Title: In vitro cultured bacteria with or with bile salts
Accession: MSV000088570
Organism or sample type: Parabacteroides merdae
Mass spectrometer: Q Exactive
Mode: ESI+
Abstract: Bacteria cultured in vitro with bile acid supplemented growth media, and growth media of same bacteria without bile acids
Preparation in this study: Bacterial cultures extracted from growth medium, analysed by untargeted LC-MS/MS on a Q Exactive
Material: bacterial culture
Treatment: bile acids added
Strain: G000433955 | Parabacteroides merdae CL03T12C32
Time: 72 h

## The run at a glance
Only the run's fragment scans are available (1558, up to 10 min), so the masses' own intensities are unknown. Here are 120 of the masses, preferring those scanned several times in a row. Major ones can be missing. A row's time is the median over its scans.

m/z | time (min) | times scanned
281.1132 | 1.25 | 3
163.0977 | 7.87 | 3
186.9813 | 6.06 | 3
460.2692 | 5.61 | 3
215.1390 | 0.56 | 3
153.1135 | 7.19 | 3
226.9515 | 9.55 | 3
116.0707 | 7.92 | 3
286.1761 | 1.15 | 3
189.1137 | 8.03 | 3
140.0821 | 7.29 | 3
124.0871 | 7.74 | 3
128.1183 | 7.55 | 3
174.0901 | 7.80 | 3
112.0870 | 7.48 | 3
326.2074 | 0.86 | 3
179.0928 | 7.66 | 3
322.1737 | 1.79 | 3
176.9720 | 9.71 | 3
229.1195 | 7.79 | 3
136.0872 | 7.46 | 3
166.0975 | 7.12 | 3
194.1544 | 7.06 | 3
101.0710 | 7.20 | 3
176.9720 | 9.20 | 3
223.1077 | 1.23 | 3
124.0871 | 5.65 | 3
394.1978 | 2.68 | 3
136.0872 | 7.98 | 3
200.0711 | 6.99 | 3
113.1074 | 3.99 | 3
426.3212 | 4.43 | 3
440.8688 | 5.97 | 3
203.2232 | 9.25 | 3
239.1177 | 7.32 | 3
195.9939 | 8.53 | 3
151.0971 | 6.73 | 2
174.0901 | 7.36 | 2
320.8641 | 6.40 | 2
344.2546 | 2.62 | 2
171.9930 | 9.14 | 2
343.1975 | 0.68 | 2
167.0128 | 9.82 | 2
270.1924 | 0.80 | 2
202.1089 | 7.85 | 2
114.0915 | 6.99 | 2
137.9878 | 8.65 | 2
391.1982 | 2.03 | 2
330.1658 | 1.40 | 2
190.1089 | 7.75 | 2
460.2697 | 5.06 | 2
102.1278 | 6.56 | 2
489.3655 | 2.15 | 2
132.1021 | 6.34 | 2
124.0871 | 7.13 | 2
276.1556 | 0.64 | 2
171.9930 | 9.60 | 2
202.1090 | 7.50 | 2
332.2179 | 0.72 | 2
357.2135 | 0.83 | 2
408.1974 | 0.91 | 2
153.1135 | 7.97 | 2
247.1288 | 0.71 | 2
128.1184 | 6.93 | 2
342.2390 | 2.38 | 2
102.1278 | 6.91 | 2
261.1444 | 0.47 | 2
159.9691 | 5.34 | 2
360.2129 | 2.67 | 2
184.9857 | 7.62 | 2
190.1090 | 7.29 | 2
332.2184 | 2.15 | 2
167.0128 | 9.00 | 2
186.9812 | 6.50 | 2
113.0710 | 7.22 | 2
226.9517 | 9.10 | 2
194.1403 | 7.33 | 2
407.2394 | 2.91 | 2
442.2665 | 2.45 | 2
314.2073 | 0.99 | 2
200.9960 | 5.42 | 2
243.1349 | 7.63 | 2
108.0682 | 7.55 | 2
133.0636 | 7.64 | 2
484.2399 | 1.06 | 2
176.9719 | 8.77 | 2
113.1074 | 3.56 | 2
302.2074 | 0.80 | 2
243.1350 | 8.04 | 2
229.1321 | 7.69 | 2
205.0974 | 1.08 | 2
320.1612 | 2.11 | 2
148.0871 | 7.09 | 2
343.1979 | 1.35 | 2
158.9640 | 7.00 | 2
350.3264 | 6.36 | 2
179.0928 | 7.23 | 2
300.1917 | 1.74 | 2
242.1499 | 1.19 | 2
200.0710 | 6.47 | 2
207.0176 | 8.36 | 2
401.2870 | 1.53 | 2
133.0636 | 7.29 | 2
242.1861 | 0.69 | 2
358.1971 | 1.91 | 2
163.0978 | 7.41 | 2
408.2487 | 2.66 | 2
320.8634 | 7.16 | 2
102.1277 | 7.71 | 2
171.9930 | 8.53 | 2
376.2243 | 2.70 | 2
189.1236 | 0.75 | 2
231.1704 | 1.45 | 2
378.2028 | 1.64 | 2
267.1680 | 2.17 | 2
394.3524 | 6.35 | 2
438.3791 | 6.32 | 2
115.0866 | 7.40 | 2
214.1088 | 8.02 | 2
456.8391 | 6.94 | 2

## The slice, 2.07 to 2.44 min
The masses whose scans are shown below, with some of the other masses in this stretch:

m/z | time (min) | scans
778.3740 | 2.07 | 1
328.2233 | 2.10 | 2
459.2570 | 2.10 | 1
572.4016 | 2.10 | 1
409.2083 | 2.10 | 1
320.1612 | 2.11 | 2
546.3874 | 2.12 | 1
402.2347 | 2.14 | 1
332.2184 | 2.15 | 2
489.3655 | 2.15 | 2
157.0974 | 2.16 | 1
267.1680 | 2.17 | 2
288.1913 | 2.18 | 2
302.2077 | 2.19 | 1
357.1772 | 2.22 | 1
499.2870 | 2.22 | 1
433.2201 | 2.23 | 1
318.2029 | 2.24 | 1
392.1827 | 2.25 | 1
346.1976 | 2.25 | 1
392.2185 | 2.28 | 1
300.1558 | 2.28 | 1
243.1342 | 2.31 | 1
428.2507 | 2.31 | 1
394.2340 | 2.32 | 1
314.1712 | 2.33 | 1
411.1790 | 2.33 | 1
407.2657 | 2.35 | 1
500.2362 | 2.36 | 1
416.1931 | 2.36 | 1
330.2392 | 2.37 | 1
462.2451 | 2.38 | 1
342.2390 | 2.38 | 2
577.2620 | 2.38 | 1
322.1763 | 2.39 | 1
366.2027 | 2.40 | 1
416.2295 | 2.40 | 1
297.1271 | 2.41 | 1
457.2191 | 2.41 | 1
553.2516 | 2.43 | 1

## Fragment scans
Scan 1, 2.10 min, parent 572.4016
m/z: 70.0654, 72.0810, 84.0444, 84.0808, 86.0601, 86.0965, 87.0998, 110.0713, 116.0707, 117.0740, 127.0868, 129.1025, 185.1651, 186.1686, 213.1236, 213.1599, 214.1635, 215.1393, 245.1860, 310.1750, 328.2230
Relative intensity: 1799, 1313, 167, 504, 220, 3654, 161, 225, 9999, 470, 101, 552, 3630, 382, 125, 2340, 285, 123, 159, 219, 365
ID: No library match. Candidate ion formulas, none certain: C28H54N5O7+, score 0.73. If right, neutral C28H53N5O7, [M+H]+. If C28H54N5O7+: assigned ions: 185.1651 C10H21N2O+, 116.0707 C5H10NO2+, 86.0965 C5H12N+.

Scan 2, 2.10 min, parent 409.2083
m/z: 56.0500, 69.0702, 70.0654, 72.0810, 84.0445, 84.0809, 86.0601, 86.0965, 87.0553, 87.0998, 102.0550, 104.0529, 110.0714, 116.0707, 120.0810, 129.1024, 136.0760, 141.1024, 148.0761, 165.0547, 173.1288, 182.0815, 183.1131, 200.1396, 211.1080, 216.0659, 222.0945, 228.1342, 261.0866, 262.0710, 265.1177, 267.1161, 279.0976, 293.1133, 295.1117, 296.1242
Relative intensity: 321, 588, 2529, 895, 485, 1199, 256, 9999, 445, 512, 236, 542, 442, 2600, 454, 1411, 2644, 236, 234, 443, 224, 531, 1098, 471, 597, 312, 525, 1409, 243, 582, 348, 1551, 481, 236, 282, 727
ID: The ion is C19H29N4O6+. Another ion of the same compound would help confirm this.

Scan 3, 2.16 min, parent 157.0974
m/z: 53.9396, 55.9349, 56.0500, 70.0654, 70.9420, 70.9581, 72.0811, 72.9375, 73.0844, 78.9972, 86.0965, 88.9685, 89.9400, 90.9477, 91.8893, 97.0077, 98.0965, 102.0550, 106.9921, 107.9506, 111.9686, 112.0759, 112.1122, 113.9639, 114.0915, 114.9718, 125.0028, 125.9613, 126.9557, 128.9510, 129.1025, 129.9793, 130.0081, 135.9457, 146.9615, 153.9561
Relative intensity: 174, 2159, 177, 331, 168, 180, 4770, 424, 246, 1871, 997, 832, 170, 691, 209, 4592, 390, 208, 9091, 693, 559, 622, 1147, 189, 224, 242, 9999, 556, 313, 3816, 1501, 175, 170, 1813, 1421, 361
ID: Assigned ions: 129.1025 C6H13N2O+, 112.0759 C6H10NO+, 86.0965 C5H12N+, 72.0811 C4H10N+. C7H13N2O2+; most likely C7H12N2O2 as [M+H]+. No structure assigned. Much of the strong signal is not assigned to this ion.

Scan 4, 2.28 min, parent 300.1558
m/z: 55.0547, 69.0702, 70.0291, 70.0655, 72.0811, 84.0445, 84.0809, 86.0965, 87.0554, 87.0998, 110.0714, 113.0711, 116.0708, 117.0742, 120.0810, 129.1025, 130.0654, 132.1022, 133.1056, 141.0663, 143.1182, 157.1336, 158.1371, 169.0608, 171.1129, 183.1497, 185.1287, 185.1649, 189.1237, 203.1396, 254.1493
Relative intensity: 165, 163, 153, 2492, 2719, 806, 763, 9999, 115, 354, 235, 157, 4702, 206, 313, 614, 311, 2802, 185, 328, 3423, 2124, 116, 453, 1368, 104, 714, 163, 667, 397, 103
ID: Peaks explained: 143.1182 C7H15N2O+, 132.1022 C6H14NO2+, 116.0708 C5H10NO2+, 86.0965 C5H12N+. C13H22N3O5+; most likely C13H21N3O5 as [M+H]+. No structure assigned.
Possible structures for C13H21N3O5 [M+H]+ (probability):
  13% CCC(C)C(NC(=O)CNC(=O)C1CCC(=O)N1)C(=O)O (in silico)
  87% none of these

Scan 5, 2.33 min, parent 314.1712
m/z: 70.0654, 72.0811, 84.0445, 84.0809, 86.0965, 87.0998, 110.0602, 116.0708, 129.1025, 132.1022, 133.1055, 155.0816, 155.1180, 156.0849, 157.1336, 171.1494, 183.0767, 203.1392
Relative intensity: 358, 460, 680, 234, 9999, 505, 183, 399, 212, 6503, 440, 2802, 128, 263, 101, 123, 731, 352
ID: Assigned ions: 132.1022 C6H14NO2+, 86.0965 C5H12N+. C14H24N3O5+; most likely C14H23N3O5 as [M+H]+. No structure assigned.
Possible structures for C14H23N3O5 [M+H]+ (probability):
  8% CCC(C)C(NC(=O)C(C)NC(=O)C1CCC(=O)N1)C(=O)O (in silico)
  3% CC(C)CC(NC(=O)C(C)NC(=O)C1CCC(=O)N1)C(=O)O (in silico)
  89% none of these

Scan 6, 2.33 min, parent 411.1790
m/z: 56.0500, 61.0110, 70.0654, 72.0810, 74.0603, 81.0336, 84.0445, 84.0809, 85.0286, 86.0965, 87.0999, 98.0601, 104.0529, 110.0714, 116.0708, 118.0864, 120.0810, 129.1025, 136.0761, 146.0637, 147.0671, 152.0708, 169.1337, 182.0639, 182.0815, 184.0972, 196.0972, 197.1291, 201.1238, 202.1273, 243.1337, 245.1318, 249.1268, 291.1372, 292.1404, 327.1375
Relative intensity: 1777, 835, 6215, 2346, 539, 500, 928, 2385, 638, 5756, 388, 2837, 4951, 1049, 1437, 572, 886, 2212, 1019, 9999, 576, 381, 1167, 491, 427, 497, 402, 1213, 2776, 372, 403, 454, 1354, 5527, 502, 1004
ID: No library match. No confident formula. Neutral losses: C6H10O5 to 249.1268. By mass alone: 98.0601 C5H8NO+, 86.0965 C5H12N+, 84.0809 C5H10N+, 72.0810 C4H10N+, 70.0654 C4H8N+. Often a marker: 86.0965 (leucine or isoleucine immonium), 84.0809 (lysine or pipecolate immonium), 70.0654 (proline immonium); isomers are possible.

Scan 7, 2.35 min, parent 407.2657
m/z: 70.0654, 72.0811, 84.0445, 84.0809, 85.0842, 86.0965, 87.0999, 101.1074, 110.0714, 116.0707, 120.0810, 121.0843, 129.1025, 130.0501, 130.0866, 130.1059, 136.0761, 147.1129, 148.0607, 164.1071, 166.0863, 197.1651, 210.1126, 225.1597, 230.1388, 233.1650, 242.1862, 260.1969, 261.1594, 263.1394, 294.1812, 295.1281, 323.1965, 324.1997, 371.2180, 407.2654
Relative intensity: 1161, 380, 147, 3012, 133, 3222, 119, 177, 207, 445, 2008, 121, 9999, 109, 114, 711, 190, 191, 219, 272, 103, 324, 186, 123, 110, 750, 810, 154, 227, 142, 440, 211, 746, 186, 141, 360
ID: Assigned ions: 129.1025 C6H13N2O+, 120.0810 C8H10N+, 86.0965 C5H12N+, 84.0809 C5H10N+. [M+H]+ of C21H34N4O4; a weak lead is Ile-Lys-Phe, CCC(C)C(N)C(=O)NC(CCCCN)C(=O)NC(Cc1ccccc1)C(=O)O or something close to it.

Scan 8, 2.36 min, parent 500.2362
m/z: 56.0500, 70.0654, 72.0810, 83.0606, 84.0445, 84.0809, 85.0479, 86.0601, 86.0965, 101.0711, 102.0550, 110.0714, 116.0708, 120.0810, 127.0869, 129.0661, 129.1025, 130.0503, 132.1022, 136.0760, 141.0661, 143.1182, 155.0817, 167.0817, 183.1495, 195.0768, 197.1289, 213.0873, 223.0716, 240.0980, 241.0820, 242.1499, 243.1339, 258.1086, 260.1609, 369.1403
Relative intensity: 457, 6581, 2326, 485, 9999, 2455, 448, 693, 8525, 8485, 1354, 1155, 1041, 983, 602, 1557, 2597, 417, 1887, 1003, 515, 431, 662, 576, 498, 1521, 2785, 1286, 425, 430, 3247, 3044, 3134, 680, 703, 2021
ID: Peaks explained: 101.0711 C4H9N2O+, 86.0965 C5H12N+, 84.0445 C4H6NO+, 70.0654 C4H8N+. C21H34N5O9+; most likely C21H33N5O9 as [M+H]+. No structure assigned.

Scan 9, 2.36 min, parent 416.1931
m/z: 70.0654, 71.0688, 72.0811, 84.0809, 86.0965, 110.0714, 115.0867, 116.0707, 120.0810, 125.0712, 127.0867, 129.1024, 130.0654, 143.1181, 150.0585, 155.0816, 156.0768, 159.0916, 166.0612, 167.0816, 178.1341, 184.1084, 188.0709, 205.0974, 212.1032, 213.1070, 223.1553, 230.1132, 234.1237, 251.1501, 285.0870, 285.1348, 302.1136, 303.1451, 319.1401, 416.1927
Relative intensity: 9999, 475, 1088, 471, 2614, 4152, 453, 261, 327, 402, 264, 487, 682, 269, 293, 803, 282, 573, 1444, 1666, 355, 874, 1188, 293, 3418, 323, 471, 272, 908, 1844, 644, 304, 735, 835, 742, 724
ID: Peaks explained: 251.1501 C12H19N4O2+, 212.1032 C9H14N3O3+, 167.0816 C8H11N2O2+, 110.0714 C5H8N3+, 86.0965 C5H12N+, 70.0654 C4H8N+. [M+H]+ of C20H25N5O5; a weak lead is NC(=O)CC(NC(=O)C1CCCN1)C(=O)NC(Cc1c[nH]c2ccccc12)C(=O)O or something close to it. Likely class: Carboxylic acids and derivatives.

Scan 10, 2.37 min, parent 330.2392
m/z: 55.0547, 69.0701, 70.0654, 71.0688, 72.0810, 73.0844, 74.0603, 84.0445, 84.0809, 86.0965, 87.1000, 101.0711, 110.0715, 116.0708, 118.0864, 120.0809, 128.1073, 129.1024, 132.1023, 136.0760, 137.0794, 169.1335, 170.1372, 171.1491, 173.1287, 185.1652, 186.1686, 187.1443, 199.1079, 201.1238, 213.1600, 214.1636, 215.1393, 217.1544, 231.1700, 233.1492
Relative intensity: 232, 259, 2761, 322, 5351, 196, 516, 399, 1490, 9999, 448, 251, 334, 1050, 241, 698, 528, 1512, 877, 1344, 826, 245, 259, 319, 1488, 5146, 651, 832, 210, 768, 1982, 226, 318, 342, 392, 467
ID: Assigned ions: 213.1600 C11H21N2O2+, 185.1652 C10H21N2O+, 129.1024 C6H13N2O+, 86.0965 C5H12N+, 72.0810 C4H10N+, 70.0654 C4H8N+. C16H32N3O4+; most likely C16H31N3O4 as [M+H]+. No structure assigned.
Possible structures for C16H31N3O4 [M+H]+ (probability):
  11% Leu-Val-Val, CC(C)CC(N)C(=O)NC(C(=O)NC(C(=O)O)C(C)C)C(C)C
  5% Ile-Val-Val, CCC(C)C(N)C(=O)NC(C(=O)NC(C(=O)O)C(C)C)C(C)C
  5% Val-Ile-Val, CCC(C)C(NC(=O)C(N)C(C)C)C(=O)NC(C(=O)O)C(C)C
  3% Val-Leu-Val, CC(C)CC(NC(=O)C(N)C(C)C)C(=O)NC(C(=O)O)C(C)C
  76% none of these

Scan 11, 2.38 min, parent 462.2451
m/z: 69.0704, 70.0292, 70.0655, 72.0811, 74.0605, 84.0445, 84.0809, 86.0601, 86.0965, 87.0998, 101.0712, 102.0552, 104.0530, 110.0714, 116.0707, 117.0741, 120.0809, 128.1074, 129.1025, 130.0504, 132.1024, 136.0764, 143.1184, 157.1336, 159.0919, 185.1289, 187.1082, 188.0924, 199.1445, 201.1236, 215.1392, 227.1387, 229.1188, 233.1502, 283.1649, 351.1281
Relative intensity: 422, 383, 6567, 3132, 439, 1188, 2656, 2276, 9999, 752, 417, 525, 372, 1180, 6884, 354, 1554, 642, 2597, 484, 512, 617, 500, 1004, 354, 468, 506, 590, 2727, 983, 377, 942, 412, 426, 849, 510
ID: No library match. Candidate ion formulas, none certain: C20H36N3O9+, score 0.13. By mass alone: 116.0707 C5H10NO2+, 86.0965 C5H12N+, 84.0809 C5H10N+, 72.0811 C4H10N+, 70.0655 C4H8N+. Often a marker: 86.0965 (leucine or isoleucine immonium), 84.0809 (lysine or pipecolate immonium), 70.0655 (proline immonium); isomers are possible.

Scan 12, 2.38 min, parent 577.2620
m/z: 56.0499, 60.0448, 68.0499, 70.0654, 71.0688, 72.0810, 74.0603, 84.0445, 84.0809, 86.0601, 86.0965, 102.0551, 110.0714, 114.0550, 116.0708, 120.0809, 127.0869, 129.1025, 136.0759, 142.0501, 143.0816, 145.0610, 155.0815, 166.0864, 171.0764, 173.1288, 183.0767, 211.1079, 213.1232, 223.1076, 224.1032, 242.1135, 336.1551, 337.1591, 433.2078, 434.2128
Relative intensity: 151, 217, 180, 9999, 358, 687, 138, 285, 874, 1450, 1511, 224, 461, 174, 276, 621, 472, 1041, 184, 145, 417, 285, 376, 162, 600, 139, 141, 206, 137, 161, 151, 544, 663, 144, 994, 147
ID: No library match. Candidate ion formulas, none certain: C26H37N6O9+, score 0.21. By mass alone: 129.1025 C6H13N2O+, 86.0965 C5H12N+, 86.0601 C4H8NO+, 84.0809 C5H10N+, 70.0654 C4H8N+. Often a marker: 86.0965 (leucine or isoleucine immonium), 70.0654 (proline immonium); isomers are possible.

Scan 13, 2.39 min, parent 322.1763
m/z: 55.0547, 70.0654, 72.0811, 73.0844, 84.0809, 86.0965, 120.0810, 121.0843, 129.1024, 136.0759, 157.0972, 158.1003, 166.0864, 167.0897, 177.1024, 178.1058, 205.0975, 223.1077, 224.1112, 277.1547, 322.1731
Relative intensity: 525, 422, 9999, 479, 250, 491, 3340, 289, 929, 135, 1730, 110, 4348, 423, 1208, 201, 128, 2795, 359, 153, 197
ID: Fragment formulas: 166.0864 C9H12NO2+, 120.0810 C8H10N+, 72.0811 C4H10N+. [M+H]+ of C16H23N3O4; a weak lead is Val-Gly-Phe, CC(C)C(N)C(=O)NCC(=O)NC(Cc1ccccc1)C(=O)O or something close to it. Likely class: Polypeptides.

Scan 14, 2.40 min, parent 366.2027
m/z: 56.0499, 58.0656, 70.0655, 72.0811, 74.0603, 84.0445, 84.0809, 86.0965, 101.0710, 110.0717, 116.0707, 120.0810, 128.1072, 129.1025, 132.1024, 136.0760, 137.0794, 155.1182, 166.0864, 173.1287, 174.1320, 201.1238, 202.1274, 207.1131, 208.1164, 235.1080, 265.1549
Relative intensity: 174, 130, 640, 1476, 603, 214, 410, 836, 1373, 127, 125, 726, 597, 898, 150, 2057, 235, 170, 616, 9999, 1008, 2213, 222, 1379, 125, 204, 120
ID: Fragment formulas: 207.1131 C11H15N2O2+, 201.1238 C9H17N2O3+, 173.1287 C8H17N2O2+, 136.0760 C8H10NO+, 101.0710 C4H9N2O+, 72.0811 C4H10N+. [M+H]+ of C18H27N3O5; a weak lead is Thr-Val-Phe, CC(C)C(NC(=O)C(N)C(C)O)C(=O)NC(Cc1ccccc1)C(=O)O or something close to it. Likely class: Polypeptides.

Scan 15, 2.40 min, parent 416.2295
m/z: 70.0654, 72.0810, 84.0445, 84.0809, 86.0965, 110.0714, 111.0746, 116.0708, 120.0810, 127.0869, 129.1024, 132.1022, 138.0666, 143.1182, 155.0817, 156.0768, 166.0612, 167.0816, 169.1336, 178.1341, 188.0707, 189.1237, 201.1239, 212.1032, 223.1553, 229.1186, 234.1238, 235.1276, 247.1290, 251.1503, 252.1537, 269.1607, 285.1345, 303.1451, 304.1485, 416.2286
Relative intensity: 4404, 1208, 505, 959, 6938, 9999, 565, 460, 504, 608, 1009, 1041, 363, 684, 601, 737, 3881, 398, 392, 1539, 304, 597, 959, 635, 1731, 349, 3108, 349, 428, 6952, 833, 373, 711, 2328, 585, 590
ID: Assigned ions: 251.1503 C12H19N4O2+, 110.0714 C5H8N3+. [M+H]+ of C21H29N5O4; a weak lead is CCC(C)C(N)C(=O)NC(Cc1cnc[nH]1)C(=O)NC(Cc1ccccc1)C(=O)O or something close to it. Likely class: Polypeptides.
Possible structures for C21H29N5O4 [M+H]+ (probability):
  19% CCC(C)C(N)C(=O)NC(Cc1cnc[nH]1)C(=O)NC(Cc1ccccc1)C(=O)O
  4% CC(C)CC(N)C(=O)NC(Cc1cnc[nH]1)C(=O)NC(Cc1ccccc1)C(=O)O
  77% none of these

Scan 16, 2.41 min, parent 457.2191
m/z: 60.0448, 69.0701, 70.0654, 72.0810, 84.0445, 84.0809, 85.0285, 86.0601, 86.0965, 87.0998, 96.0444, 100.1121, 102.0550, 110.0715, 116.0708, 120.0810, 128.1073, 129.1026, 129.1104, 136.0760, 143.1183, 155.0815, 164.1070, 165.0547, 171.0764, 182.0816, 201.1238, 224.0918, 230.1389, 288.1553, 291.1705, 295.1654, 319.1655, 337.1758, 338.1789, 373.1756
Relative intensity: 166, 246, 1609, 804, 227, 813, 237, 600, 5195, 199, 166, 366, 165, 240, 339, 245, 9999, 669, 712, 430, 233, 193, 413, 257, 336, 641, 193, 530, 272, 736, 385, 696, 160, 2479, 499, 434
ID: The ion is C22H29N6O5+. Another ion of the same compound would help confirm this.

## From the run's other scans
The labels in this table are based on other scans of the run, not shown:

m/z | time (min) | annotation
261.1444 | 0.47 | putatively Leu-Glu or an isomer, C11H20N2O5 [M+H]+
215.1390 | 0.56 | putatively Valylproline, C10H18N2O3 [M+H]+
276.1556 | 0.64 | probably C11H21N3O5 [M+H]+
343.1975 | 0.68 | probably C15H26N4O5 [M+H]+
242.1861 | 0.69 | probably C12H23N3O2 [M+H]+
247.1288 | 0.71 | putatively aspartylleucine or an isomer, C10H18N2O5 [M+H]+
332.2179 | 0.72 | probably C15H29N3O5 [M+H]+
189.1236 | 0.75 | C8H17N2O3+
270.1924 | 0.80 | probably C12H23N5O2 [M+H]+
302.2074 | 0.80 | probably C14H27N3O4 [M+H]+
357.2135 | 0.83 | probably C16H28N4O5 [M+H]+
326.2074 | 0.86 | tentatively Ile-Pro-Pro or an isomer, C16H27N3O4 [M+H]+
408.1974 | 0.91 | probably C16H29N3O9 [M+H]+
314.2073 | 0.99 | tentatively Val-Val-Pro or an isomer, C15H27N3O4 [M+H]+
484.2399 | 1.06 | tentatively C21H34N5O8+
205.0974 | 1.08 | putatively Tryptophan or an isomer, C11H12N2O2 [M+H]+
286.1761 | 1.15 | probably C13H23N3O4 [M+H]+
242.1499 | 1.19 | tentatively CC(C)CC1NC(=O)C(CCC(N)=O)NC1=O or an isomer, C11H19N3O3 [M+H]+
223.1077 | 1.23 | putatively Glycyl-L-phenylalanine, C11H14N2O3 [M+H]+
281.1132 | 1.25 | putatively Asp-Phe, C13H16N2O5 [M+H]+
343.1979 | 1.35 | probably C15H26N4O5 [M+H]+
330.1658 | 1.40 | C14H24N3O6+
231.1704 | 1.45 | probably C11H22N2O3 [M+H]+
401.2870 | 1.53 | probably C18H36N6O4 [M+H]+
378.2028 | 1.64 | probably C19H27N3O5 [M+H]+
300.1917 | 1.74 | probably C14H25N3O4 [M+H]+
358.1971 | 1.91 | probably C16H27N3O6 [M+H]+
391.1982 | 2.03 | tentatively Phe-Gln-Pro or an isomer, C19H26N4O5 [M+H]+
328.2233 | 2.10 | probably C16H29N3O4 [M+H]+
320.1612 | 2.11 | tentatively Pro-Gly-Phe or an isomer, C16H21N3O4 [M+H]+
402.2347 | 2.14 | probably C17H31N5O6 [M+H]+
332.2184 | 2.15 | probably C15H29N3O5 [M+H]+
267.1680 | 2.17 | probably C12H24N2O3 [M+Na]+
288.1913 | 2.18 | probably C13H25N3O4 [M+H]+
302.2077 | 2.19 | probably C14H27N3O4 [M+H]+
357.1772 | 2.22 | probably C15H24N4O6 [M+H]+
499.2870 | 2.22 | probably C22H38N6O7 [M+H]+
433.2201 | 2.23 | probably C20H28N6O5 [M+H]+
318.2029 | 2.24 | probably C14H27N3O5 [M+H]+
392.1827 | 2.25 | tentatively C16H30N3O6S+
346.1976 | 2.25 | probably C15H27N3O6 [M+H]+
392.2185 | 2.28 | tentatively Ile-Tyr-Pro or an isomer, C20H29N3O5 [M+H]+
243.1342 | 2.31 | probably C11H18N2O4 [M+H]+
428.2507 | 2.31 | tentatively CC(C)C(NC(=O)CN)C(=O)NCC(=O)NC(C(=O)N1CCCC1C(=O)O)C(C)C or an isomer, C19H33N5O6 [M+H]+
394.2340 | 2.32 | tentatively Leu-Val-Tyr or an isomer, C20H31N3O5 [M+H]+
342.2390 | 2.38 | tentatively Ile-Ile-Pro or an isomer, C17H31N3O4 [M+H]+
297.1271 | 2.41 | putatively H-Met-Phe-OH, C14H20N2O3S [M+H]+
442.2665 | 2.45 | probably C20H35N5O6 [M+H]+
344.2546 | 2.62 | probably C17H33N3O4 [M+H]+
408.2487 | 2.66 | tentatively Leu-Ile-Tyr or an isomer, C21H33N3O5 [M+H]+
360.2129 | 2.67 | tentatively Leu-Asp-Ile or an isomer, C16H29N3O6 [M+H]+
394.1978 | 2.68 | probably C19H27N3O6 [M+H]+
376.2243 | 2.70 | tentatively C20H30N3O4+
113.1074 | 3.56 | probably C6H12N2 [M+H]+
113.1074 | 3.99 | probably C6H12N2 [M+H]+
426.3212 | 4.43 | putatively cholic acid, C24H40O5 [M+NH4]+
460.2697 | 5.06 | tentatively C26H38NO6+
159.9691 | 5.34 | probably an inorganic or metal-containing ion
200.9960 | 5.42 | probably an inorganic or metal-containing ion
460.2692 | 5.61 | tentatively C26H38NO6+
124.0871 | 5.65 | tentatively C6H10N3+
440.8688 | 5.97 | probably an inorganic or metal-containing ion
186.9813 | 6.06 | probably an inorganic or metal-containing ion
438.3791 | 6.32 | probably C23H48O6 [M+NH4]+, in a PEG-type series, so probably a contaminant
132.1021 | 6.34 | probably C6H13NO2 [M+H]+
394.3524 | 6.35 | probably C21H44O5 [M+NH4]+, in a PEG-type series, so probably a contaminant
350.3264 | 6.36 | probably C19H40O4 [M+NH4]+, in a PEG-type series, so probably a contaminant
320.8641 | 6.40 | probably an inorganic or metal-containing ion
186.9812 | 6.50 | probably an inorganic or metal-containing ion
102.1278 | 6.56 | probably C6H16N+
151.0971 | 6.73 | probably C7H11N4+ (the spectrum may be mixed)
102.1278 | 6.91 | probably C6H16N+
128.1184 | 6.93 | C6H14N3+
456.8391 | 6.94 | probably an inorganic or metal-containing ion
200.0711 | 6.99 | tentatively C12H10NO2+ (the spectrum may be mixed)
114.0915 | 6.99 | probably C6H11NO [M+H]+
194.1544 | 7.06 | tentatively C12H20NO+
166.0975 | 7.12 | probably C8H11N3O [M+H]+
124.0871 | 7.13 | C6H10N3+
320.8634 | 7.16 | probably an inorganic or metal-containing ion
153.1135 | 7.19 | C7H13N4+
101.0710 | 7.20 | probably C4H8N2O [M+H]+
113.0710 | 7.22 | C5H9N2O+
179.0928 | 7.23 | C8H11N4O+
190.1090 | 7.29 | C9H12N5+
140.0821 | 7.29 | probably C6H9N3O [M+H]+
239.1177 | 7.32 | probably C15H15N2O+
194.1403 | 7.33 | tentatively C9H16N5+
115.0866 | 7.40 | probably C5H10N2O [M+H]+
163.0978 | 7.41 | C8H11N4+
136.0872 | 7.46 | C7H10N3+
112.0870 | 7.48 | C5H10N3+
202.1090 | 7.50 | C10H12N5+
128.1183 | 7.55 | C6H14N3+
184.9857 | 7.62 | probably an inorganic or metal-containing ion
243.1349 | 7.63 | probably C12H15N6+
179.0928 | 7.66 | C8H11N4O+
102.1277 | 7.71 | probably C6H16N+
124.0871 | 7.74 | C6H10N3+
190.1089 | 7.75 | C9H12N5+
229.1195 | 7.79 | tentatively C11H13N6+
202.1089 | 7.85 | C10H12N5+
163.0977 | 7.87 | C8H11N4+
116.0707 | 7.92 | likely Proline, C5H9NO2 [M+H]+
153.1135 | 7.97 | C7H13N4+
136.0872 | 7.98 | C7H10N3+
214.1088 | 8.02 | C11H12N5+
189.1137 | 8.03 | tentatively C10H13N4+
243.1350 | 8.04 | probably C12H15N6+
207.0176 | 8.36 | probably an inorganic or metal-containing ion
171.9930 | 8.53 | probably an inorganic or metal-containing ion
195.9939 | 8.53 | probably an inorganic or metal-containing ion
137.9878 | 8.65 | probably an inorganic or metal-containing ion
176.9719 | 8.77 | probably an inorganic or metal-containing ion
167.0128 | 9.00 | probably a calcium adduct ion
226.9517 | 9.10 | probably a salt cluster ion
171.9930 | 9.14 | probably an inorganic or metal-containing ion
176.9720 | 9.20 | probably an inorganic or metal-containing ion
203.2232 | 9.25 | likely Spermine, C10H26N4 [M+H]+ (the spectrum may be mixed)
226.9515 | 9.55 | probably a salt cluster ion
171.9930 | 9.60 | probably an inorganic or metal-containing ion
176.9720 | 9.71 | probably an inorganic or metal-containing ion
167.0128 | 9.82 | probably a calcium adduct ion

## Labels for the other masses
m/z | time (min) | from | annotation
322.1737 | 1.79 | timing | probably [M+Na]+ of the molecule that gives 300.1917 (C14H25N3O4)
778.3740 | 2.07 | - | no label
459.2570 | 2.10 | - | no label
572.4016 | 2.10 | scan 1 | no label
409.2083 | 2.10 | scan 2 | probably C19H29N4O6+
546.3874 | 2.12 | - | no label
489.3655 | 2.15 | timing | probably [2M+H]+ of the molecule that gives 267.1680 (C12H24N2O3)
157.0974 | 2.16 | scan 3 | probably C7H12N2O2 [M+H]+ (the spectrum may be mixed)
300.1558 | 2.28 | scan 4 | probably C13H21N3O5 [M+H]+
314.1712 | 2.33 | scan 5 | probably C14H23N3O5 [M+H]+
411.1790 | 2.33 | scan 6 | no label
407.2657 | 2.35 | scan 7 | tentatively Ile-Lys-Phe or an isomer, C21H34N4O4 [M+H]+
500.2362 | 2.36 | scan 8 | probably C21H33N5O9 [M+H]+
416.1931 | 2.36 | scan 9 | tentatively NC(=O)CC(NC(=O)C1CCCN1)C(=O)NC(Cc1c[nH]c2ccccc12)C(=O)O or an isomer, C20H25N5O5 [M+H]+
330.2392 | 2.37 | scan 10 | probably C16H31N3O4 [M+H]+
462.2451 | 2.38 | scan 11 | no label
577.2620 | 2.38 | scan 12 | no label
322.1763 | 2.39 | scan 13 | tentatively Val-Gly-Phe or an isomer, C16H23N3O4 [M+H]+
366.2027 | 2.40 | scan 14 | tentatively Thr-Val-Phe or an isomer, C18H27N3O5 [M+H]+
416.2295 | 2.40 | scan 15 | tentatively CCC(C)C(N)C(=O)NC(Cc1cnc[nH]1)C(=O)NC(Cc1ccccc1)C(=O)O or an isomer, C21H29N5O4 [M+H]+
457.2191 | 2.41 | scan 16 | probably C22H29N6O5+
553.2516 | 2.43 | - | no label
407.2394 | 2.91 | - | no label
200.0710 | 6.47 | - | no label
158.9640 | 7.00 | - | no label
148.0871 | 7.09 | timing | probably [M+H-H2O]+ of the molecule that gives 166.0975 (C8H11N3O)
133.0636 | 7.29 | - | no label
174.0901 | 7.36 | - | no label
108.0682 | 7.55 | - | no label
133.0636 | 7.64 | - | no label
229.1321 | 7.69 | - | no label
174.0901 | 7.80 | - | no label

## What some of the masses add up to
- At 1.74 min, 2 masses probably come from one molecule, C14H25N3O4: 300.1917 [M+H]+ and 322.1737 [M+Na]+.
- At 2.17 min, 2 masses probably come from one molecule, C12H24N2O3: 267.1680 [M+Na]+ and 489.3655 [2M+H]+.
- At 7.12 min, 2 masses probably come from one molecule, C8H11N3O: 166.0975 [M+H]+ and 148.0871 [M+H-H2O]+.